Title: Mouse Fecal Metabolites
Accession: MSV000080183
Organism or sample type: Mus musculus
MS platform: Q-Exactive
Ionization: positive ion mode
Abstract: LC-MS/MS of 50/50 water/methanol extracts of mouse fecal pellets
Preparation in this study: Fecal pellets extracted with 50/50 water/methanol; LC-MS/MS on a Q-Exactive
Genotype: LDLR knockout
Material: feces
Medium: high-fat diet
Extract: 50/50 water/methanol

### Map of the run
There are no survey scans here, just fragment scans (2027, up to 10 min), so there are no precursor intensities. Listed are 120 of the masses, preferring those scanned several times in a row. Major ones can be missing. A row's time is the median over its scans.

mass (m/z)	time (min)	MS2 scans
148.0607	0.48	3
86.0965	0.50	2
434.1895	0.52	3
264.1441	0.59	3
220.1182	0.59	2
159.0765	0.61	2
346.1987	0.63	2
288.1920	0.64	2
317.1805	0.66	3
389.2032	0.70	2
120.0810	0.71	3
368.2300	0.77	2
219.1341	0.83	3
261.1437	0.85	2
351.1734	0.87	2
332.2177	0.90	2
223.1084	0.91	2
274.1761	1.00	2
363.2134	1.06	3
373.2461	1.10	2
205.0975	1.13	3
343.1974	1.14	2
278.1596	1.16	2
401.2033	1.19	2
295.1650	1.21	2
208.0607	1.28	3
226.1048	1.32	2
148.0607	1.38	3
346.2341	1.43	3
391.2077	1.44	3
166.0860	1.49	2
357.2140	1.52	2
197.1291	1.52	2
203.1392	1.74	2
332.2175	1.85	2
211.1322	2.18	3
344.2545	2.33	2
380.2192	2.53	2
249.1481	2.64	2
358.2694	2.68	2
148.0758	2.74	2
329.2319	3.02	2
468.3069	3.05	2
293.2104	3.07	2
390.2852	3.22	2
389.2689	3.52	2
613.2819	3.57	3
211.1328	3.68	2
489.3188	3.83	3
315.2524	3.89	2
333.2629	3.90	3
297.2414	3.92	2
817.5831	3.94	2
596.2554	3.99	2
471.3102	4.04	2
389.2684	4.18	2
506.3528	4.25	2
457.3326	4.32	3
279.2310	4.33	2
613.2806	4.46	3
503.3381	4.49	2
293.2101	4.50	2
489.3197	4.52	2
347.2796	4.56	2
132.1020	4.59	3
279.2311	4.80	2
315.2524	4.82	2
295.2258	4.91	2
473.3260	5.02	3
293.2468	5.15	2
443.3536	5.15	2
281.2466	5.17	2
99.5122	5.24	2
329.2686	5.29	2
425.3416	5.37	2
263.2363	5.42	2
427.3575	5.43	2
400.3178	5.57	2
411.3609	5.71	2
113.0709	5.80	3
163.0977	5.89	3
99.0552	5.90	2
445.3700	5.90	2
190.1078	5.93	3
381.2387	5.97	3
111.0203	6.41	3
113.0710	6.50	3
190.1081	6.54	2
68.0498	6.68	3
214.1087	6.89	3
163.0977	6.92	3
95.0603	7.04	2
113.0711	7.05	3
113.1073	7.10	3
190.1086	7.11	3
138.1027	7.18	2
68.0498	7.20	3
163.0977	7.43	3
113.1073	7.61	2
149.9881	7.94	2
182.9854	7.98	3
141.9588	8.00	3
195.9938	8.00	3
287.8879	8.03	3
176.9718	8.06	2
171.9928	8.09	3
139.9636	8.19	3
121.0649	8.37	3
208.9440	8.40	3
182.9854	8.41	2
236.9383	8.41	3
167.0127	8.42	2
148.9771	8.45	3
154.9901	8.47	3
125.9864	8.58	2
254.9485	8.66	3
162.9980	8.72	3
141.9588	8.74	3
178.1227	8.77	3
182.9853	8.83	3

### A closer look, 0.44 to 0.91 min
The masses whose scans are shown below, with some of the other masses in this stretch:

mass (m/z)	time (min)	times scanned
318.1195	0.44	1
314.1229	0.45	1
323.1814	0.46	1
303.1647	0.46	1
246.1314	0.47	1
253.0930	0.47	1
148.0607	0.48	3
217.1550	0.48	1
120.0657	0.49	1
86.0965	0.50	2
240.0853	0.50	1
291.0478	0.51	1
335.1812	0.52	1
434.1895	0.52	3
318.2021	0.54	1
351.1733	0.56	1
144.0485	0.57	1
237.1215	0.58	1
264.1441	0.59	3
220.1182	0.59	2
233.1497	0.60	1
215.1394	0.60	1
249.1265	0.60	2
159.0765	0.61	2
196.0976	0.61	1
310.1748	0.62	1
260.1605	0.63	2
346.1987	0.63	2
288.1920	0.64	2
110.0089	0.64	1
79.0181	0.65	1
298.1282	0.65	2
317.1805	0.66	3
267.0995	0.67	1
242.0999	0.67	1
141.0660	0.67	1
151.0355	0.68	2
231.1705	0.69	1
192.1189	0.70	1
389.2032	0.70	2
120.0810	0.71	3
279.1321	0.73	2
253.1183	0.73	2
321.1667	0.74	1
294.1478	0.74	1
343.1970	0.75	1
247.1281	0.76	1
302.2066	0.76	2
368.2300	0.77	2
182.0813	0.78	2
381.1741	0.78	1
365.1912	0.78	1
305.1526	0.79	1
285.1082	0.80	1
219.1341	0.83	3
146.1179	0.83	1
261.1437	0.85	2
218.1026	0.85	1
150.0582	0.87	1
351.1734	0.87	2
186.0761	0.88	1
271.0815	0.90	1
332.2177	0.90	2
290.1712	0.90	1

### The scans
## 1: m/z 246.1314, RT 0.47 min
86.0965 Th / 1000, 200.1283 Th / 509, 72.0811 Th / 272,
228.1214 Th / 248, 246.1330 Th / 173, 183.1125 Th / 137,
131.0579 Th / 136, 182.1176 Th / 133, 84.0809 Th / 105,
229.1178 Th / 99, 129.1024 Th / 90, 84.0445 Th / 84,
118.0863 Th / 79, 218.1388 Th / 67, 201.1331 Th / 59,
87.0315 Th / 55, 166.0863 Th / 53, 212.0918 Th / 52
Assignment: C11H20NO5+; most likely C11H19NO5 as [M+H]+. No structure assigned. Estimated probability 0.86. Likely class: Carboxylic acids and derivatives.
Peak assignments: 72.0811 = C4H10N+; 84.0445 = C4H6NO+; 84.0809 = C5H10N+; 86.0965 = C5H12N+; 118.0863 = C5H12NO2+; 166.0863 = C9H12NO2+; 182.1176 = C10H16NO2+ (loss of CH2O2 + H2O); 200.1283 = C10H18NO3+ (loss of CH2O2); 212.0918 = C10H14NO4+; 218.1388 = C10H20NO4+ (loss of CO); 228.1214 = C11H18NO4+ (loss of H2O); 246.1330 = C11H20NO5+ precursor

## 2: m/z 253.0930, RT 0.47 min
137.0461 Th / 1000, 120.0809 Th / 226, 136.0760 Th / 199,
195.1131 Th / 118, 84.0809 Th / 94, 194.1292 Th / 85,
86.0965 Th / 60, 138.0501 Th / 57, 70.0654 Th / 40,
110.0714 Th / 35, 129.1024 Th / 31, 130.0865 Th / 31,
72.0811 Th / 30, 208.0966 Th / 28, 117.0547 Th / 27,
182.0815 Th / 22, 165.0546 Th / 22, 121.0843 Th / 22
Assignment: [M+H]+ of C10H12N4O4, probably Deoxyinosine, O=c1[nH]cnc2c1ncn2C1CC(O)C(CO)O1. Estimated probability 0.73.
Candidates for C10H12N4O4 [M+H]+, with the chance of each: 73% Deoxyinosine, O=c1[nH]cnc2c1ncn2C1CC(O)C(CO)O1; 27% something else
Peak assignments: 70.0654 = C4H8N+; 84.0809 = C5H10N+; 120.0809 = C8H10N+; 136.0760 = C8H10NO+; 137.0461 = C5H5N4O+ (piece *n1cnc2c(=O)[nH]cnc21)

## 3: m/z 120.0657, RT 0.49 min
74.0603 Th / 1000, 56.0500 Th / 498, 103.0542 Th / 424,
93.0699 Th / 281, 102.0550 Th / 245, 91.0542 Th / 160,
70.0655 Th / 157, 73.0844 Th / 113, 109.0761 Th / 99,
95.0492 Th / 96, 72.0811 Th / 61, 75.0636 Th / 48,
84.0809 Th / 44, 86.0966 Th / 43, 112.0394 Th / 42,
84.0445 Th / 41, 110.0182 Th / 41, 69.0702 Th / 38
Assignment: [M+H]+ of C4H9NO3, probably threonine, CC(O)C(N)C(=O)O. Estimated probability 0.73.
Candidates for C4H9NO3 [M+H]+, with the chance of each: 73% threonine, CC(O)C(N)C(=O)O; 5% Homoserine, NC(CCO)C(=O)O; 22% something else
Peak assignments: 56.0500 = C3H6N+ (loss of CH2O2 + H2O); 74.0603 = C3H8NO+ (loss of CH2O2); 84.0445 = C4H6NO+ (loss of 2 H2O); 102.0550 = C4H8NO2+ (loss of H2O)

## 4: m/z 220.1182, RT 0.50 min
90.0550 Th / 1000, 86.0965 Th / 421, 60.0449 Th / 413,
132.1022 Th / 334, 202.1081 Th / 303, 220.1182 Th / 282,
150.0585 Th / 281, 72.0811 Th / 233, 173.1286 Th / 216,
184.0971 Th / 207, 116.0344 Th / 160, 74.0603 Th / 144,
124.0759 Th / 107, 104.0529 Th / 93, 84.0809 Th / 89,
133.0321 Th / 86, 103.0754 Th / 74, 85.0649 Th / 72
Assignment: [M+H]+ of C9H17NO5, probably pantothenic acid, CC(C)(CO)C(O)C(=O)NCCC(=O)O. Estimated probability 0.80.
Candidates for C9H17NO5 [M+H]+, with the chance of each: 80% pantothenic acid, CC(C)(CO)C(O)C(=O)NCCC(=O)O; 20% something else
Peak assignments: 60.0449 = C2H6NO+; 72.0811 = C4H10N+; 74.0603 = C3H8NO+; 84.0809 = C5H10N+; 85.0649 = C5H9O+; 86.0965 = C5H12N+; 90.0550 = C3H8NO2+; 103.0754 = C5H11O2+ (piece *C(O)C(C)(C)CO); 116.0344 = C4H6NO3+ (piece *C(=O)NCCC(=O)O); 124.0759 = C7H10NO+; 132.1022 = C6H14NO2+ (loss of C3H4O3); 184.0971 = C9H14NO3+ (loss of 2 H2O); 202.1081 = C9H16NO4+ (loss of H2O); 220.1182 = C9H18NO5+ precursor

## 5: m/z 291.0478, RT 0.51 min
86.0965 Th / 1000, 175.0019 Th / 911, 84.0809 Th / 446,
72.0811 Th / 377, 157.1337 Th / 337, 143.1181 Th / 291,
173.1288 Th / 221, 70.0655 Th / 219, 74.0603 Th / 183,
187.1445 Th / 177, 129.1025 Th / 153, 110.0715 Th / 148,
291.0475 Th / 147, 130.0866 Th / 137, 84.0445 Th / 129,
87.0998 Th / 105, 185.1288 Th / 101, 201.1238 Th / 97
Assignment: Comes out with scan 2, and the two masses fit one molecule, C10H12N4O4, as [M+H]+ there and [M+K]+ here. Going by this scan only: Fragments with one fitting formula: 86.0965 C5H12N+, 84.0809 C5H10N+, 84.0445 C4H6NO+, 74.0603 C3H8NO+, 72.0811 C4H10N+, 70.0655 C4H8N+.

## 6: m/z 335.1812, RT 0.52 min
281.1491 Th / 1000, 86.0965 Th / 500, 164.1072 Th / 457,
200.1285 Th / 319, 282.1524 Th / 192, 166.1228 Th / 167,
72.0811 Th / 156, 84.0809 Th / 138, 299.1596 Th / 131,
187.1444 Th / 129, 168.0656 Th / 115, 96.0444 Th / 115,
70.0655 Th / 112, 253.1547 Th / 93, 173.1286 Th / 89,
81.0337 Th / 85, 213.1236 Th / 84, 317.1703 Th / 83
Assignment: Losses from the precursor: 2 H2O to 299.1596, 3 H2O to 281.1491. Formula candidates: C14H27N2O7+, score 0.56. Top candidate: [M+H]+ of C14H26N2O7. Assuming C14H27N2O7+: assigned product ions: 317.1703 C14H25N2O6+, 299.1596 C14H23N2O5+, 281.1491 C14H21N2O4+, 253.1547 C13H21N2O3+, 213.1236 C10H17N2O3+, 200.1285 C10H18NO3+, 187.1444 C9H19N2O2+, 173.1286 C8H17N2O2+, 168.0656 C8H10NO3+, 166.1228 C10H16NO+, 164.1072 C10H14NO+, 96.0444 C5H6NO+, 86.0965 C5H12N+, 84.0809 C5H10N+, 81.0337 C5H5O+, 72.0811 C4H10N+, 70.0655 C4H8N+.

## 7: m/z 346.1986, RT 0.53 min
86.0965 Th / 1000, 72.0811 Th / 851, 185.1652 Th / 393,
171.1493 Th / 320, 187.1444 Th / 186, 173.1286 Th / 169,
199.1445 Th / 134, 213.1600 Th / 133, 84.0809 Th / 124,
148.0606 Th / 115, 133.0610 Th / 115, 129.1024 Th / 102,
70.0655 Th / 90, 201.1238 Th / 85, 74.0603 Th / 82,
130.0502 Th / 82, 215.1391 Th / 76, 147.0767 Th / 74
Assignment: Tentatively Val-Val-Glu, CC(C)C(N)C(=O)NC(C(=O)NC(CCC(=O)O)C(=O)O)C(C)C or a related isomer (C15H27N3O6, [M+H]+). Estimated probability 0.51.
Candidates for C15H27N3O6 [M+H]+, with the chance of each: 42% Val-Val-Glu, CC(C)C(N)C(=O)NC(C(=O)NC(CCC(=O)O)C(=O)O)C(C)C; 3% Val-Glu-Val, CC(C)C(N)C(=O)NC(CCC(=O)O)C(=O)NC(C(=O)O)C(C)C; 55% something else
Peak assignments: 70.0655 = C4H8N+; 72.0811 = C4H10N+; 74.0603 = C3H8NO+; 84.0809 = C5H10N+; 86.0965 = C5H12N+; 129.1024 = C6H13N2O+; 130.0502 = C5H8NO3+; 133.0610 = C4H9N2O3+; 147.0767 = C5H11N2O3+; 148.0606 = C5H10NO4+; 171.1493 = C9H19N2O+; 173.1286 = C8H17N2O2+; 185.1652 = C10H21N2O+; 187.1444 = C9H19N2O2+; 199.1445 = C10H19N2O2+; 201.1238 = C9H17N2O3+; 213.1600 = C11H21N2O2+; 215.1391 = C10H19N2O3+

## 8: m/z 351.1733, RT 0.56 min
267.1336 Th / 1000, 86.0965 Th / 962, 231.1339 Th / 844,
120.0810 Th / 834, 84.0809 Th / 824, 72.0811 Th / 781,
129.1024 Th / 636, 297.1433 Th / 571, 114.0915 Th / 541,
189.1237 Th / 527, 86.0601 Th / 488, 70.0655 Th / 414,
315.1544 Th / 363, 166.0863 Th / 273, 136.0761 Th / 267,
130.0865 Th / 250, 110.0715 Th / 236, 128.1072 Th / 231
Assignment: C14H27N2O8+; most likely C14H26N2O8 as [M+H]+. No structure assigned. This scan alone may not settle the call. Estimated probability 0.80.
Peak assignments: 70.0655 = C4H8N+; 72.0811 = C4H10N+; 84.0809 = C5H10N+; 86.0601 = C4H8NO+; 86.0965 = C5H12N+; 114.0915 = C6H12NO+; 120.0810 = C8H10N+; 128.1072 = C7H14NO+; 129.1024 = C6H13N2O+; 130.0865 = C6H12NO2+; 136.0761 = C8H10NO+; 166.0863 = C9H12NO2+; 189.1237 = C8H17N2O3+; 231.1339 = C10H19N2O4+; 267.1336 = C13H19N2O4+; 297.1433 = C14H21N2O5+ (loss of 3 H2O); 315.1544 = C14H23N2O6+ (loss of 2 H2O)

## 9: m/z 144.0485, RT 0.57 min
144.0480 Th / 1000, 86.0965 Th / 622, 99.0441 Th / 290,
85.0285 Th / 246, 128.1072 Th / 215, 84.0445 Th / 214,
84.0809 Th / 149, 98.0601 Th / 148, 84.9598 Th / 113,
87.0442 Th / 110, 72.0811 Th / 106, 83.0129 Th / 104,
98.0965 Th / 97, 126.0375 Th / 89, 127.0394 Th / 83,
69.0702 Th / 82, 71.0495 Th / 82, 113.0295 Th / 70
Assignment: Ion formula probably C6H10NOS+. Much of the strong signal is not assigned to this ion.

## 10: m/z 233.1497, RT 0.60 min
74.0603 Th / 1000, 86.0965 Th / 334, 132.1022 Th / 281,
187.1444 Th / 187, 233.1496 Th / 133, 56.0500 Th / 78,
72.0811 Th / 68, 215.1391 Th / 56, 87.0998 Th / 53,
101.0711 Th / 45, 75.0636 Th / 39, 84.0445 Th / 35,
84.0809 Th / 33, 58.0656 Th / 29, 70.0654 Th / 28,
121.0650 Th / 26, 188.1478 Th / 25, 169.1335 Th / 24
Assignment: C10H21N2O4+; most likely C10H20N2O4 as [M+H]+. No structure assigned. Estimated probability 0.97. Likely class: Carboxylic acids and derivatives.
Peak assignments: 56.0500 = C3H6N+; 72.0811 = C4H10N+; 74.0603 = C3H8NO+; 86.0965 = C5H12N+; 101.0711 = C4H9N2O+; 132.1022 = C6H14NO2+; 187.1444 = C9H19N2O2+ (loss of CH2O2); 215.1391 = C10H19N2O3+ (loss of H2O); 233.1496 = C10H21N2O4+ precursor

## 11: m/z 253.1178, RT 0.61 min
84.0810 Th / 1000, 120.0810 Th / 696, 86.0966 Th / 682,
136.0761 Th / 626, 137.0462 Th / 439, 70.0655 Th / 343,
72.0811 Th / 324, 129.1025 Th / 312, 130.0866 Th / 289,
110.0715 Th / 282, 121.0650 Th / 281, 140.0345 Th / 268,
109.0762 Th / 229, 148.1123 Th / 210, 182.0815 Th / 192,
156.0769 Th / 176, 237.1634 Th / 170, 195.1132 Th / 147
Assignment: Tentatively Ser-phe, NC(CO)C(=O)NC(Cc1ccccc1)C(=O)O or a related isomer (C12H16N2O4, [M+H]+). Estimated probability 0.56.
Peak assignments: 70.0655 = C4H8N+; 72.0811 = C4H10N+; 84.0810 = C5H10N+; 86.0966 = C5H12N+; 109.0762 = C6H9N2+; 120.0810 = C8H10N+; 121.0650 = C8H9O+; 129.1025 = C6H13N2O+; 130.0866 = C6H12NO2+; 136.0761 = C8H10NO+; 140.0345 = C6H6NO3+; 148.1123 = C10H14N+; 182.0815 = C9H12NO3+ (loss of C3H5NO); 195.1132 = C10H15N2O2+ (loss of C2H2O2)

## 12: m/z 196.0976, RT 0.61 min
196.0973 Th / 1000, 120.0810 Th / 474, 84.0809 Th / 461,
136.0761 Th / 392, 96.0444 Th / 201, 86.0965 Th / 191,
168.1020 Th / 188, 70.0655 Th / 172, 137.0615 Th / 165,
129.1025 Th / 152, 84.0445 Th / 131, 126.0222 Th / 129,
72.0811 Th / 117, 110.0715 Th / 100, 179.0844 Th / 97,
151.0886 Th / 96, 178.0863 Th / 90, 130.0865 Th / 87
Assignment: Ion formula probably C10H14NO3+. Estimated probability 0.74.
Candidates for C10H13NO3 [M+H]+, with the chance of each: 45% Tyrosine methyl ester, COC(=O)C(N)Cc1ccc(O)cc1; 55% something else
Peak assignments: 70.0655 = C4H8N+; 72.0811 = C4H10N+; 84.0445 = C4H6NO+; 84.0809 = C5H10N+; 96.0444 = C5H6NO+; 120.0810 = C8H10N+ (loss of C2H4O3); 130.0865 = C6H12NO2+ (loss of C4H2O); 136.0761 = C8H10NO+ (loss of C2H4O2); 168.1020 = C9H14NO2+ (loss of CO); 178.0863 = C10H12NO2+ (loss of H2O); 196.0973 = C10H14NO3+ precursor

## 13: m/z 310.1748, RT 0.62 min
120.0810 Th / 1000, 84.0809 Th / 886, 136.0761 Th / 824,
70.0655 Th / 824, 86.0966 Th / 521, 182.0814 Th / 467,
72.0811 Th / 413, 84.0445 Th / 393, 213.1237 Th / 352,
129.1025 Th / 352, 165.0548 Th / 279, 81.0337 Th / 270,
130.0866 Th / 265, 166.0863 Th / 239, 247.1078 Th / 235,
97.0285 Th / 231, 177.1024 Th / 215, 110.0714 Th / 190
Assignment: Tentatively Pro-Pro-Pro, O=C(O)C1CCCN1C(=O)C1CCCN1C(=O)C1CCCN1 or a related isomer (C15H23N3O4, [M+H]+). Estimated probability 0.62.
Peak assignments: 70.0655 = C4H8N+; 72.0811 = C4H10N+; 81.0337 = C5H5O+; 84.0445 = C4H6NO+; 84.0809 = C5H10N+; 86.0966 = C5H12N+; 97.0285 = C5H5O2+; 110.0714 = C5H8N3+; 120.0810 = C8H10N+; 129.1025 = C6H13N2O+; 130.0866 = C6H12NO2+; 136.0761 = C8H10NO+; 165.0548 = C9H9O3+; 166.0863 = C9H12NO2+; 177.1024 = C10H13N2O+; 182.0814 = C9H12NO3+; 213.1237 = C10H17N2O3+ (loss of C5H7NO); 247.1078 = C13H15N2O3+

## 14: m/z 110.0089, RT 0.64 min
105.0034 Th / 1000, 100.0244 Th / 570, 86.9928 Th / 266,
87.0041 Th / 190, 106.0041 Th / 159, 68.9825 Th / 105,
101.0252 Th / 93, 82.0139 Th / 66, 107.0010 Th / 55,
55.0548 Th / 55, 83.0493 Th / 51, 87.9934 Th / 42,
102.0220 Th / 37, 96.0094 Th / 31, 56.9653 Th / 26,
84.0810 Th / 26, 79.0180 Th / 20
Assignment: Reads as magnesium adduct ion (MgC3H4NO2+). Estimated probability 0.96.

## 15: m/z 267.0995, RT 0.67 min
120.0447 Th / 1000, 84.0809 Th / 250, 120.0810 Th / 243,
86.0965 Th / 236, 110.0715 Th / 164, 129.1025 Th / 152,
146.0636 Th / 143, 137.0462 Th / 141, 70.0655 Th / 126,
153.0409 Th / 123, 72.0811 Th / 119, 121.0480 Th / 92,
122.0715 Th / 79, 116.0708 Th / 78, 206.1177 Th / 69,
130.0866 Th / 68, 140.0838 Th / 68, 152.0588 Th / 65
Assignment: [M+H]+ of C12H14N2O5, probably Aminobenzoyl-glutamate, Nc1ccc(C(=O)NC(CCC(=O)O)C(=O)O)cc1. Estimated probability 0.73.
Candidates for C12H14N2O5 [M+H]+, with the chance of each: 73% Aminobenzoyl-glutamate, Nc1ccc(C(=O)NC(CCC(=O)O)C(=O)O)cc1; 27% something else
Peak assignments: 70.0655 = C4H8N+; 72.0811 = C4H10N+; 84.0809 = C5H10N+; 116.0708 = C5H10NO2+; 120.0447 = C7H6NO+ (piece *C(=O)c1ccc(N)cc1); 120.0810 = C8H10N+; 130.0866 = C6H12NO2+

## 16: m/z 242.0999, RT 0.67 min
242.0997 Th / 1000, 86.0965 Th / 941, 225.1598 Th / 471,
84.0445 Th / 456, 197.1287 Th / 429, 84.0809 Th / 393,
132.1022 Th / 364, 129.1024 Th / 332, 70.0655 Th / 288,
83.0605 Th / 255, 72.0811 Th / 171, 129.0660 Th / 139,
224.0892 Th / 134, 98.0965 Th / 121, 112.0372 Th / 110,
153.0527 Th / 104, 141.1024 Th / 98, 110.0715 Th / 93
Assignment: Appears at about the same time as scan 4, and the two masses fit one molecule, C9H17NO5, as [M+H]+ there and [M+Na]+ here. Tentatively pantothenic acid, CC(C)(CO)C(O)C(=O)NCCC(=O)O (C9H17NO5, [M+Na]+). Estimated probability 0.56.
Candidates for C9H17NO5 [M+Na]+, with the chance of each: 56% pantothenic acid, CC(C)(CO)C(O)C(=O)NCCC(=O)O; 44% something else
Peak assignments: 70.0655 = C4H8N+; 72.0811 = C4H10N+; 84.0445 = C4H6NO+; 84.0809 = C5H10N+; 86.0965 = C5H12N+; 98.0965 = C6H12N+; 112.0372 = C3H7NNaO2+; 132.1022 = C6H14NO2+; 153.0527 = C6H10NaO3+ (loss of C3H7NO2); 224.0892 = C9H15NNaO4+ (loss of H2O); 242.0997 = C9H17NNaO5+ precursor

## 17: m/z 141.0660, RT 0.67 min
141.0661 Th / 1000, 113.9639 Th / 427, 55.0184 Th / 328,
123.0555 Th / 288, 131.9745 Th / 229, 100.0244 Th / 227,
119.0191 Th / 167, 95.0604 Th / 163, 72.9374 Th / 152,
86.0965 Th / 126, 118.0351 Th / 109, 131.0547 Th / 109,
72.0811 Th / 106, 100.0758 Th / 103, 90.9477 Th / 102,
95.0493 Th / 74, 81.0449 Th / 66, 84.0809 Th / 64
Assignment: C6H9N2O2+; most likely C6H8N2O2 as [M+H]+. No structure assigned.

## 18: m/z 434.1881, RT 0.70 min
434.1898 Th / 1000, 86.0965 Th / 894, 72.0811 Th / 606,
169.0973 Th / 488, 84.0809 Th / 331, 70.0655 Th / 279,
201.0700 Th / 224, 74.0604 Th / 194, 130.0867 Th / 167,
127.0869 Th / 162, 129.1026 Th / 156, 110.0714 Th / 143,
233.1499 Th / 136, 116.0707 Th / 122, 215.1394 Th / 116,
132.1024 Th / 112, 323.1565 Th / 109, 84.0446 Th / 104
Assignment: C17H32N5O4S2+; most likely C17H31N5O4S2 as [M+H]+. No structure assigned. This scan alone may not settle the call. Estimated probability 0.79.
Peak assignments: 70.0655 = C4H8N+; 72.0811 = C4H10N+; 74.0604 = C3H8NO+; 84.0446 = C4H6NO+; 84.0809 = C5H10N+; 86.0965 = C5H12N+; 110.0714 = C5H8N3+; 116.0707 = C5H10NO2+; 127.0869 = C6H11N2O+; 129.1026 = C6H13N2O+; 130.0867 = C6H12NO2+; 132.1024 = C6H14NO2+; 169.0973 = C8H13N2O2+; 215.1394 = C10H19N2O3+; 233.1499 = C10H21N2O4+; 434.1898 = C17H32N5O4S2+ precursor

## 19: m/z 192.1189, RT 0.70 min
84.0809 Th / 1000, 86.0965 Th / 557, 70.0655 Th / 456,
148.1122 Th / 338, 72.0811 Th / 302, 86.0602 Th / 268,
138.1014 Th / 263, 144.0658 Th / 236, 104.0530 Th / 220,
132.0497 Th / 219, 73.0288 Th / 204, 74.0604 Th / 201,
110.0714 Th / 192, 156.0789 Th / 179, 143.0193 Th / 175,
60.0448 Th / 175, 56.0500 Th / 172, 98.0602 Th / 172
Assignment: Fragments with one fitting formula: 60.0448 C2H6NO+, 56.0500 C3H6N+.

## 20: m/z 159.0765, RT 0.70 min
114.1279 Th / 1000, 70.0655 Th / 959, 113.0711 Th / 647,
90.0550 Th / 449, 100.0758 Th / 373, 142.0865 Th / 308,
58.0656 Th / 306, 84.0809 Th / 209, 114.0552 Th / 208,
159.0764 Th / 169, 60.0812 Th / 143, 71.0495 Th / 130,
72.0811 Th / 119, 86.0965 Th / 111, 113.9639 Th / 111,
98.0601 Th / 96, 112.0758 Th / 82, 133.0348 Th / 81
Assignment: C6H11N2O3+; most likely C6H10N2O3 as [M+H]+. No structure assigned. Estimated probability 0.95.
Candidates for C6H10N2O3 [M+H]+, with the chance of each: 7% 6-methyl-2-oxo-1,3-diazinane-4-carboxylic acid, CC1CC(C(=O)O)NC(=O)N1; 3% 2-(5-methyl-2-oxoimidazolidin-4-yl)acetic acid, CC1NC(=O)NC1CC(=O)O; 3% CC(=N)C(=O)NC(C)C(=O)O (in silico); 87% something else
Peak assignments: 58.0656 = C3H8N+; 60.0812 = C3H10N+ (loss of C3HNO3); 70.0655 = C4H8N+ (loss of C2H3NO3); 71.0495 = C4H7O+ (loss of C2H4N2O2); 72.0811 = C4H10N+ (loss of C2HNO3); 84.0809 = C5H10N+ (loss of CHNO3); 90.0550 = C3H8NO2+ (loss of C3H3NO); 98.0601 = C5H8NO+ (loss of CH3NO2); 100.0758 = C5H10NO+ (loss of CHNO2); 113.0711 = C5H9N2O+ (loss of CH2O2); 114.0552 = C5H8NO2+ (loss of CH3NO); 159.0764 = C6H11N2O3+ precursor

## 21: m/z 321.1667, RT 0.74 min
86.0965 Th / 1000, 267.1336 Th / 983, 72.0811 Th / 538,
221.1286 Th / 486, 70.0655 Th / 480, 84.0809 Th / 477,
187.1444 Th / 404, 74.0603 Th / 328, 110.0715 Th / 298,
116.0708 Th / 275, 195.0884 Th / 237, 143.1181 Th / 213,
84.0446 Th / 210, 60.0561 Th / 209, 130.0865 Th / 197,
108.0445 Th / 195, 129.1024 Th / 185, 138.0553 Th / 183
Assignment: Losses from the precursor: 3 H2O to 267.1336. Fragments with one fitting formula: 116.0708 C5H10NO2+, 86.0965 C5H12N+, 84.0809 C5H10N+, 84.0446 C4H6NO+, 74.0603 C3H8NO+, 72.0811 C4H10N+, 70.0655 C4H8N+. Formula candidates: C13H25N2O7+, score 0.10.

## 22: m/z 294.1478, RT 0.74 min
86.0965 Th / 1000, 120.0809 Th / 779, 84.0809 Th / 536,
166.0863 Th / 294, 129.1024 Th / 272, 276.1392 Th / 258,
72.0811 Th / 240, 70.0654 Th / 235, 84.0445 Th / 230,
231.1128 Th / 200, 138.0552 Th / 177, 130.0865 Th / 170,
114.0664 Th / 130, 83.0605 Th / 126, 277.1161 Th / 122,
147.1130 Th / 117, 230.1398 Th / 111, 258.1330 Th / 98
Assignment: Ion formula probably C14H20N3O4+. This scan alone may not settle the call. Estimated probability 0.61.
Candidates for C14H19N3O4 [M+H]+, with the chance of each: 22% Phe-Gln, NC(=O)CCC(NC(=O)C(N)Cc1ccccc1)C(=O)O; 78% something else
Peak assignments: 70.0654 = C4H8N+; 72.0811 = C4H10N+; 83.0605 = C4H7N2+; 84.0445 = C4H6NO+; 84.0809 = C5H10N+; 86.0965 = C5H12N+; 114.0664 = C4H8N3O+; 120.0809 = C8H10N+; 129.1024 = C6H13N2O+; 130.0865 = C6H12NO2+; 138.0552 = C7H8NO2+; 147.1130 = C6H15N2O2+; 166.0863 = C9H12NO2+; 231.1128 = C13H15N2O2+ (loss of CH5NO2); 277.1161 = C14H17N2O4+ (loss of NH3)

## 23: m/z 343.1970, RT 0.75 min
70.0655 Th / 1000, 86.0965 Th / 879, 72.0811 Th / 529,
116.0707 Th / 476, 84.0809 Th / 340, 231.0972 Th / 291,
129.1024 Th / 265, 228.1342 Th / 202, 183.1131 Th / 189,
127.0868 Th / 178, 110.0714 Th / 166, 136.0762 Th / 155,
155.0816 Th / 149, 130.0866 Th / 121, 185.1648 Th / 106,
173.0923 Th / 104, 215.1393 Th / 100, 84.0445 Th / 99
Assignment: Tentatively Leu-Asn-Pro, CC(C)CC(N)C(=O)NC(CC(N)=O)C(=O)N1CCCC1C(=O)O or a related isomer (C15H26N4O5, [M+H]+). Estimated probability 0.51.
Candidates for C15H26N4O5 [M+H]+, with the chance of each: 38% Leu-Asn-Pro, CC(C)CC(N)C(=O)NC(CC(N)=O)C(=O)N1CCCC1C(=O)O; 7% Ile-Asn-Pro, CCC(C)C(N)C(=O)NC(CC(N)=O)C(=O)N1CCCC1C(=O)O; 55% something else
Peak assignments: 70.0655 = C4H8N+; 72.0811 = C4H10N+; 84.0445 = C4H6NO+; 84.0809 = C5H10N+; 86.0965 = C5H12N+; 110.0714 = C5H8N3+; 116.0707 = C5H10NO2+; 127.0868 = C6H11N2O+; 129.1024 = C6H13N2O+; 130.0866 = C6H12NO2+; 136.0762 = C8H10NO+; 155.0816 = C7H11N2O2+; 173.0923 = C7H13N2O3+; 183.1131 = C9H15N2O2+; 185.1648 = C10H21N2O+; 215.1393 = C10H19N2O3+; 228.1342 = C10H18N3O3+; 231.0972 = C9H15N2O5+

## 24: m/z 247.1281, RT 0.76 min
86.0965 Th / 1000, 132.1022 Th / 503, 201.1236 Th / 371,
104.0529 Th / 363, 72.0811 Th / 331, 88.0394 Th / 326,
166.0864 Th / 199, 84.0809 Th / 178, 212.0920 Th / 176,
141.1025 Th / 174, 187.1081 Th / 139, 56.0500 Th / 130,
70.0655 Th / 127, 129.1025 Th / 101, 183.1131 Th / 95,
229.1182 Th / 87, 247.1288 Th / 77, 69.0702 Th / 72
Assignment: Tentatively Asp-Ile, CCC(C)C(NC(=O)C(N)CC(=O)O)C(=O)O or a related isomer (C10H18N2O5, [M+H]+). Estimated probability 0.62.
Peak assignments: 56.0500 = C3H6N+; 69.0702 = C5H9+; 70.0655 = C4H8N+; 72.0811 = C4H10N+; 84.0809 = C5H10N+; 86.0965 = C5H12N+; 88.0394 = C3H6NO2+; 129.1025 = C6H13N2O+; 132.1022 = C6H14NO2+; 141.1025 = C7H13N2O+; 166.0864 = C9H12NO2+; 183.1131 = C9H15N2O2+ (loss of CH2O2 + H2O); 187.1081 = C8H15N2O3+ (loss of C2H4O2); 201.1236 = C9H17N2O3+ (loss of CH2O2); 212.0920 = C10H14NO4+ (loss of H2O + NH3); 229.1182 = C10H17N2O4+ (loss of H2O); 247.1288 = C10H19N2O5+ precursor

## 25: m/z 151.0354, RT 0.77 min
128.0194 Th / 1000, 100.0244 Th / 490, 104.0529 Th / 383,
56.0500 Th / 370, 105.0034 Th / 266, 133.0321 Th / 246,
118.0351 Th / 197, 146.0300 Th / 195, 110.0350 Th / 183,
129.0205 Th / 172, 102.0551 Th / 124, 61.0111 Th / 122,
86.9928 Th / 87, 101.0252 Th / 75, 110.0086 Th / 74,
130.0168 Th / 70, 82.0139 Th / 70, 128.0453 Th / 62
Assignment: Reads as magnesium adduct ion (MgC5H7N2O2+). This scan alone may not settle the call. Estimated probability 0.77.

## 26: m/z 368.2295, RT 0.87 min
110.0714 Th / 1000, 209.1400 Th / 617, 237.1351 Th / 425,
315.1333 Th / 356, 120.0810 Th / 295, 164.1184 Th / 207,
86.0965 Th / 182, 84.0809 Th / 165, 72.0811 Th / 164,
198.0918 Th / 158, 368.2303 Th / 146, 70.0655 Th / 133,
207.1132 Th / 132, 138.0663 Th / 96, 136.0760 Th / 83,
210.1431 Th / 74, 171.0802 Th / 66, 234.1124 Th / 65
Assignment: C17H30N5O4+; most likely C17H29N5O4 as [M+H]+. No structure assigned. Estimated probability 0.95.
Candidates for C17H29N5O4 [M+H]+, with the chance of each: 17% CCC(C)C(NC(=O)C(NC(=O)C(N)Cc1cnc[nH]1)C(C)C)C(=O)O; 6% CC(C)CC(NC(=O)C(NC(=O)C(N)Cc1cnc[nH]1)C(C)C)C(=O)O; 77% something else
Peak assignments: 70.0655 = C4H8N+; 72.0811 = C4H10N+; 84.0809 = C5H10N+; 86.0965 = C5H12N+; 110.0714 = C5H8N3+; 120.0810 = C8H10N+; 136.0760 = C8H10NO+; 138.0663 = C6H8N3O+; 164.1184 = C9H14N3+; 171.0802 = C12H11O+; 198.0918 = C13H12NO+; 207.1132 = C11H15N2O2+; 209.1400 = C10H17N4O+; 234.1124 = C13H16NO3+; 237.1351 = C11H17N4O2+; 368.2303 = C17H30N5O4+ precursor

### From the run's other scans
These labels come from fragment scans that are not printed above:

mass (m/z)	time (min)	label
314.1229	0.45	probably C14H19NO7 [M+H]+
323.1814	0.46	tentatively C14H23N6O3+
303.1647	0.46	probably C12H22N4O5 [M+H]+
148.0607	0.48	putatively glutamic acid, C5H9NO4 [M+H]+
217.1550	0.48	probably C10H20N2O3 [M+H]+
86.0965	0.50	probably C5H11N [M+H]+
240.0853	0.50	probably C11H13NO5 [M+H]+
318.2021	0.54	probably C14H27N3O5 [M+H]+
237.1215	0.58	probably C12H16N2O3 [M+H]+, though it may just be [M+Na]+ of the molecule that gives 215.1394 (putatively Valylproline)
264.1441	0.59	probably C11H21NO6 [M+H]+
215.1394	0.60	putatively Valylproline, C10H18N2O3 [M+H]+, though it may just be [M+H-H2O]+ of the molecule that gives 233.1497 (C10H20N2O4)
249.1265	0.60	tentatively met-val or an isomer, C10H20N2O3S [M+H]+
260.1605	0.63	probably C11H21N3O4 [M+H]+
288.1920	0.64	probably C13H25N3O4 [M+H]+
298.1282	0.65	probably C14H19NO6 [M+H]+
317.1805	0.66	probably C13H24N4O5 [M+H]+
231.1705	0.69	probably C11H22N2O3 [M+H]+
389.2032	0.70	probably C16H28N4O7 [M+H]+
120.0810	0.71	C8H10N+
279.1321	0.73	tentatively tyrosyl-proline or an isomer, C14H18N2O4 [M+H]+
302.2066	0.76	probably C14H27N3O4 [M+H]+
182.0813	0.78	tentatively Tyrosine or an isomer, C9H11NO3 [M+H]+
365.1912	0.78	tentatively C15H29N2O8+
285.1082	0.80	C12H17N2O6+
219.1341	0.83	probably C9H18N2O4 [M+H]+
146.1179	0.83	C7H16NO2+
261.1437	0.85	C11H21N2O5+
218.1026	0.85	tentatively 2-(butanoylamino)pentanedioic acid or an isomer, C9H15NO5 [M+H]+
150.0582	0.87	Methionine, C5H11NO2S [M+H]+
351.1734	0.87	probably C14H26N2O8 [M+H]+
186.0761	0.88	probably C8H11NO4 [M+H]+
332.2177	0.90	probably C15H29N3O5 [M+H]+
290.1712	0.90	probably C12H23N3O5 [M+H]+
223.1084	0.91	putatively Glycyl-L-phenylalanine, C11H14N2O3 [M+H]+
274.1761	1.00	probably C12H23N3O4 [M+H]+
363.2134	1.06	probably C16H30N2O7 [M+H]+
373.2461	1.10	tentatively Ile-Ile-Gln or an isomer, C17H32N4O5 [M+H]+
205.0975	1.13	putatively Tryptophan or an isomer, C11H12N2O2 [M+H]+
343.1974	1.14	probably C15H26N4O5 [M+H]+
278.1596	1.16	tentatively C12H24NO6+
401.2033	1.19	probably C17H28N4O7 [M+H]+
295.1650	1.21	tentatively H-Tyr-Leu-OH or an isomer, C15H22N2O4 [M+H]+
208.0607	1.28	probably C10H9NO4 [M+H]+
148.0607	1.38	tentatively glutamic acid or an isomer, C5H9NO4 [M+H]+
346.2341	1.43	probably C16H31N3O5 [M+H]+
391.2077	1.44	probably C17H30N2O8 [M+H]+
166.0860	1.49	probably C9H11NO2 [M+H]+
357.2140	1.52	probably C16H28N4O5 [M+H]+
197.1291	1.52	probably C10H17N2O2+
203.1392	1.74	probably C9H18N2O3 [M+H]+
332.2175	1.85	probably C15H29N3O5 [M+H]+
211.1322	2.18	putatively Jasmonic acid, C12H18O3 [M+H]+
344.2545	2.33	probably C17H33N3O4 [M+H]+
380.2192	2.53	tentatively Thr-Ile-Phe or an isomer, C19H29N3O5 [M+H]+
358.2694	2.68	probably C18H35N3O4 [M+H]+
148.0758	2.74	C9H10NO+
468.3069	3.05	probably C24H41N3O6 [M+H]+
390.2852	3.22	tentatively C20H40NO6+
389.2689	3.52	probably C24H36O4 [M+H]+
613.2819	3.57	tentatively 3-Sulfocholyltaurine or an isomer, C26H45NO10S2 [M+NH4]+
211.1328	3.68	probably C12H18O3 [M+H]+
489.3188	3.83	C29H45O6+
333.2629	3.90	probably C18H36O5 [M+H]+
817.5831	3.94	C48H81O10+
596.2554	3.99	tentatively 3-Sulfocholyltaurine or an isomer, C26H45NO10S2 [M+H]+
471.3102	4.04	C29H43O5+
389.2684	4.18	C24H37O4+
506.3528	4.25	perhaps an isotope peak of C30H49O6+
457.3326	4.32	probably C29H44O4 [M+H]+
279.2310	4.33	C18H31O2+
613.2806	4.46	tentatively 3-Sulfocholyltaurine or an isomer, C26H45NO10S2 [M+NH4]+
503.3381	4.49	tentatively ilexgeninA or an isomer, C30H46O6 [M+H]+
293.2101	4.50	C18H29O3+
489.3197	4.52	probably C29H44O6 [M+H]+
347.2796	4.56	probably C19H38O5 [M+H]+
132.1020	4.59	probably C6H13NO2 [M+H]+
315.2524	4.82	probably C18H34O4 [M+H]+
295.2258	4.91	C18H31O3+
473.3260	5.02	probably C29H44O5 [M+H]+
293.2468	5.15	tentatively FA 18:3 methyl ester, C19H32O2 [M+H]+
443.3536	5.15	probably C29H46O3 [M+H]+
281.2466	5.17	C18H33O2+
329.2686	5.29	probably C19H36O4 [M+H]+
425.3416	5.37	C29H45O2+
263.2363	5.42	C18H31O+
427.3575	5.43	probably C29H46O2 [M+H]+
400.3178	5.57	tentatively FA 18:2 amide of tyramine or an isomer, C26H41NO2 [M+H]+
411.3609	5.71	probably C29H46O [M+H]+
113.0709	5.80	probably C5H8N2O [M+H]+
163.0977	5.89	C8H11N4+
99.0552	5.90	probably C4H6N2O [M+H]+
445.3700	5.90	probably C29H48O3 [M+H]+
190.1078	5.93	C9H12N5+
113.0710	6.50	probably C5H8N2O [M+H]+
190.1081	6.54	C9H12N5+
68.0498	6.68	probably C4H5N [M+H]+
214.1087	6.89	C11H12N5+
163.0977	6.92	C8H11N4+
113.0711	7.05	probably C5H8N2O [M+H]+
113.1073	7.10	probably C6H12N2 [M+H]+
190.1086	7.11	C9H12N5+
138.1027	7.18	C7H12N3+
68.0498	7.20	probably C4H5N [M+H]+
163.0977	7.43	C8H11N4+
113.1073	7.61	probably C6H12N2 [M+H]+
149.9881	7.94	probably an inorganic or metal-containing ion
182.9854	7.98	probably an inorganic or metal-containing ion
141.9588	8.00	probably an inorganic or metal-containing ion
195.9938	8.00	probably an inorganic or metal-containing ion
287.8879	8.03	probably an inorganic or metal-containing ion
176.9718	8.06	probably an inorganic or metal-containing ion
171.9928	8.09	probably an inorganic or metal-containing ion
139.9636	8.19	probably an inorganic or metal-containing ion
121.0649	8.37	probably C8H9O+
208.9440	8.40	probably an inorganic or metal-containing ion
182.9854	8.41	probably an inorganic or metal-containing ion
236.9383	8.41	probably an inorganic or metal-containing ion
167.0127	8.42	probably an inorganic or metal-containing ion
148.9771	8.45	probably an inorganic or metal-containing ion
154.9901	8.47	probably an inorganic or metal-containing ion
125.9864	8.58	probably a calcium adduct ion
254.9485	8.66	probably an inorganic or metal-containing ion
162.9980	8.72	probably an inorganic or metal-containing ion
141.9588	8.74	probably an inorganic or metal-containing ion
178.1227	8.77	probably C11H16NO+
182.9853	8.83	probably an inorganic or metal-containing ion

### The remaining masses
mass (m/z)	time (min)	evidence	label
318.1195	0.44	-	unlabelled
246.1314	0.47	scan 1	probably C11H19NO5 [M+H]+
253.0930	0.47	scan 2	likely Deoxyinosine, C10H12N4O4 [M+H]+
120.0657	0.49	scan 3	likely threonine, C4H9NO3 [M+H]+
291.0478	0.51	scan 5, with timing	probably [M+K]+ of the molecule that gives 253.0930 (likely Deoxyinosine)
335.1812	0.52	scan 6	unlabelled
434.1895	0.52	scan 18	probably C17H31N5O4S2 [M+H]+
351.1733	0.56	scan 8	probably C14H26N2O8 [M+H]+
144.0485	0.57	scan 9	tentatively C6H10NOS+ (the spectrum may be mixed)
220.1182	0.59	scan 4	likely pantothenic acid, C9H17NO5 [M+H]+
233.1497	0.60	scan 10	probably C10H20N2O4 [M+H]+
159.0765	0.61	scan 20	probably C6H10N2O3 [M+H]+
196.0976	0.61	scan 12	tentatively C10H14NO3+
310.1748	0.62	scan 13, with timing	tentatively Pro-Pro-Pro or an isomer, C15H23N3O4 [M+H]+, though it may just be [M+Na]+ of the molecule that gives 288.1920 (C13H25N3O4)
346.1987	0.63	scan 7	tentatively Val-Val-Glu or an isomer, C15H27N3O6 [M+H]+
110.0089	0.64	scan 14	probably a magnesium adduct ion
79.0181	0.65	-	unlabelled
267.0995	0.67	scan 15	likely Aminobenzoyl-glutamate, C12H14N2O5 [M+H]+
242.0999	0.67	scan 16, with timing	probably [M+Na]+ of the molecule that gives 220.1182 (likely pantothenic acid)
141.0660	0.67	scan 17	probably C6H8N2O2 [M+H]+
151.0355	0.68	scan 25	probably a magnesium adduct ion
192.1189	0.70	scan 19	unlabelled
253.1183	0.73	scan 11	tentatively Ser-phe or an isomer, C12H16N2O4 [M+H]+
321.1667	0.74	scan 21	unlabelled
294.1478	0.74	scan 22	tentatively C14H20N3O4+
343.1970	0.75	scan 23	tentatively Leu-Asn-Pro or an isomer, C15H26N4O5 [M+H]+
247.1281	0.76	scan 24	tentatively Asp-Ile or an isomer, C10H18N2O5 [M+H]+
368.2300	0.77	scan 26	probably C17H29N5O4 [M+H]+
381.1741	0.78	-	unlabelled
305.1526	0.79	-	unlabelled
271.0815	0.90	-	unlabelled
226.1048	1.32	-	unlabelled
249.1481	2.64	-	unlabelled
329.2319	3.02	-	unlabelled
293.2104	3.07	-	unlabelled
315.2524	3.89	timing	probably [M+H-H2O]+ of the molecule that gives 333.2629 (C18H36O5)
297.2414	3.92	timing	probably [M+H-2H2O]+ of the molecule that gives 333.2629 (C18H36O5)
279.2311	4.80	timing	probably [M+H-2H2O]+ of the molecule that gives 315.2524 (C18H34O4)
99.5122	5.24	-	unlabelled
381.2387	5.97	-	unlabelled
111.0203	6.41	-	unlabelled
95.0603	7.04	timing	probably [M+H-H2O]+ of the molecule that gives 113.0711 (C5H8N2O)

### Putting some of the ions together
- At 0.47 min, 2 masses probably come from one molecule, likely Deoxyinosine (C10H12N4O4): 253.0930 [M+H]+ and 291.0478 [M+K]+.
- At 0.59 min, 2 masses probably come from one molecule, likely pantothenic acid (C9H17NO5): 220.1182 [M+H]+ and 242.0999 [M+Na]+.
- At 3.90 min, 3 masses probably come from one molecule, C18H36O5: 333.2629 [M+H]+, 315.2524 [M+H-H2O]+ and 297.2414 [M+H-2H2O]+.
- At 4.82 min, 2 masses probably come from one molecule, C18H34O4: 315.2524 [M+H]+ and 279.2311 [M+H-2H2O]+.
- At 7.05 min, 2 masses probably come from one molecule, C5H8N2O: 113.0711 [M+H]+ and 95.0603 [M+H-H2O]+.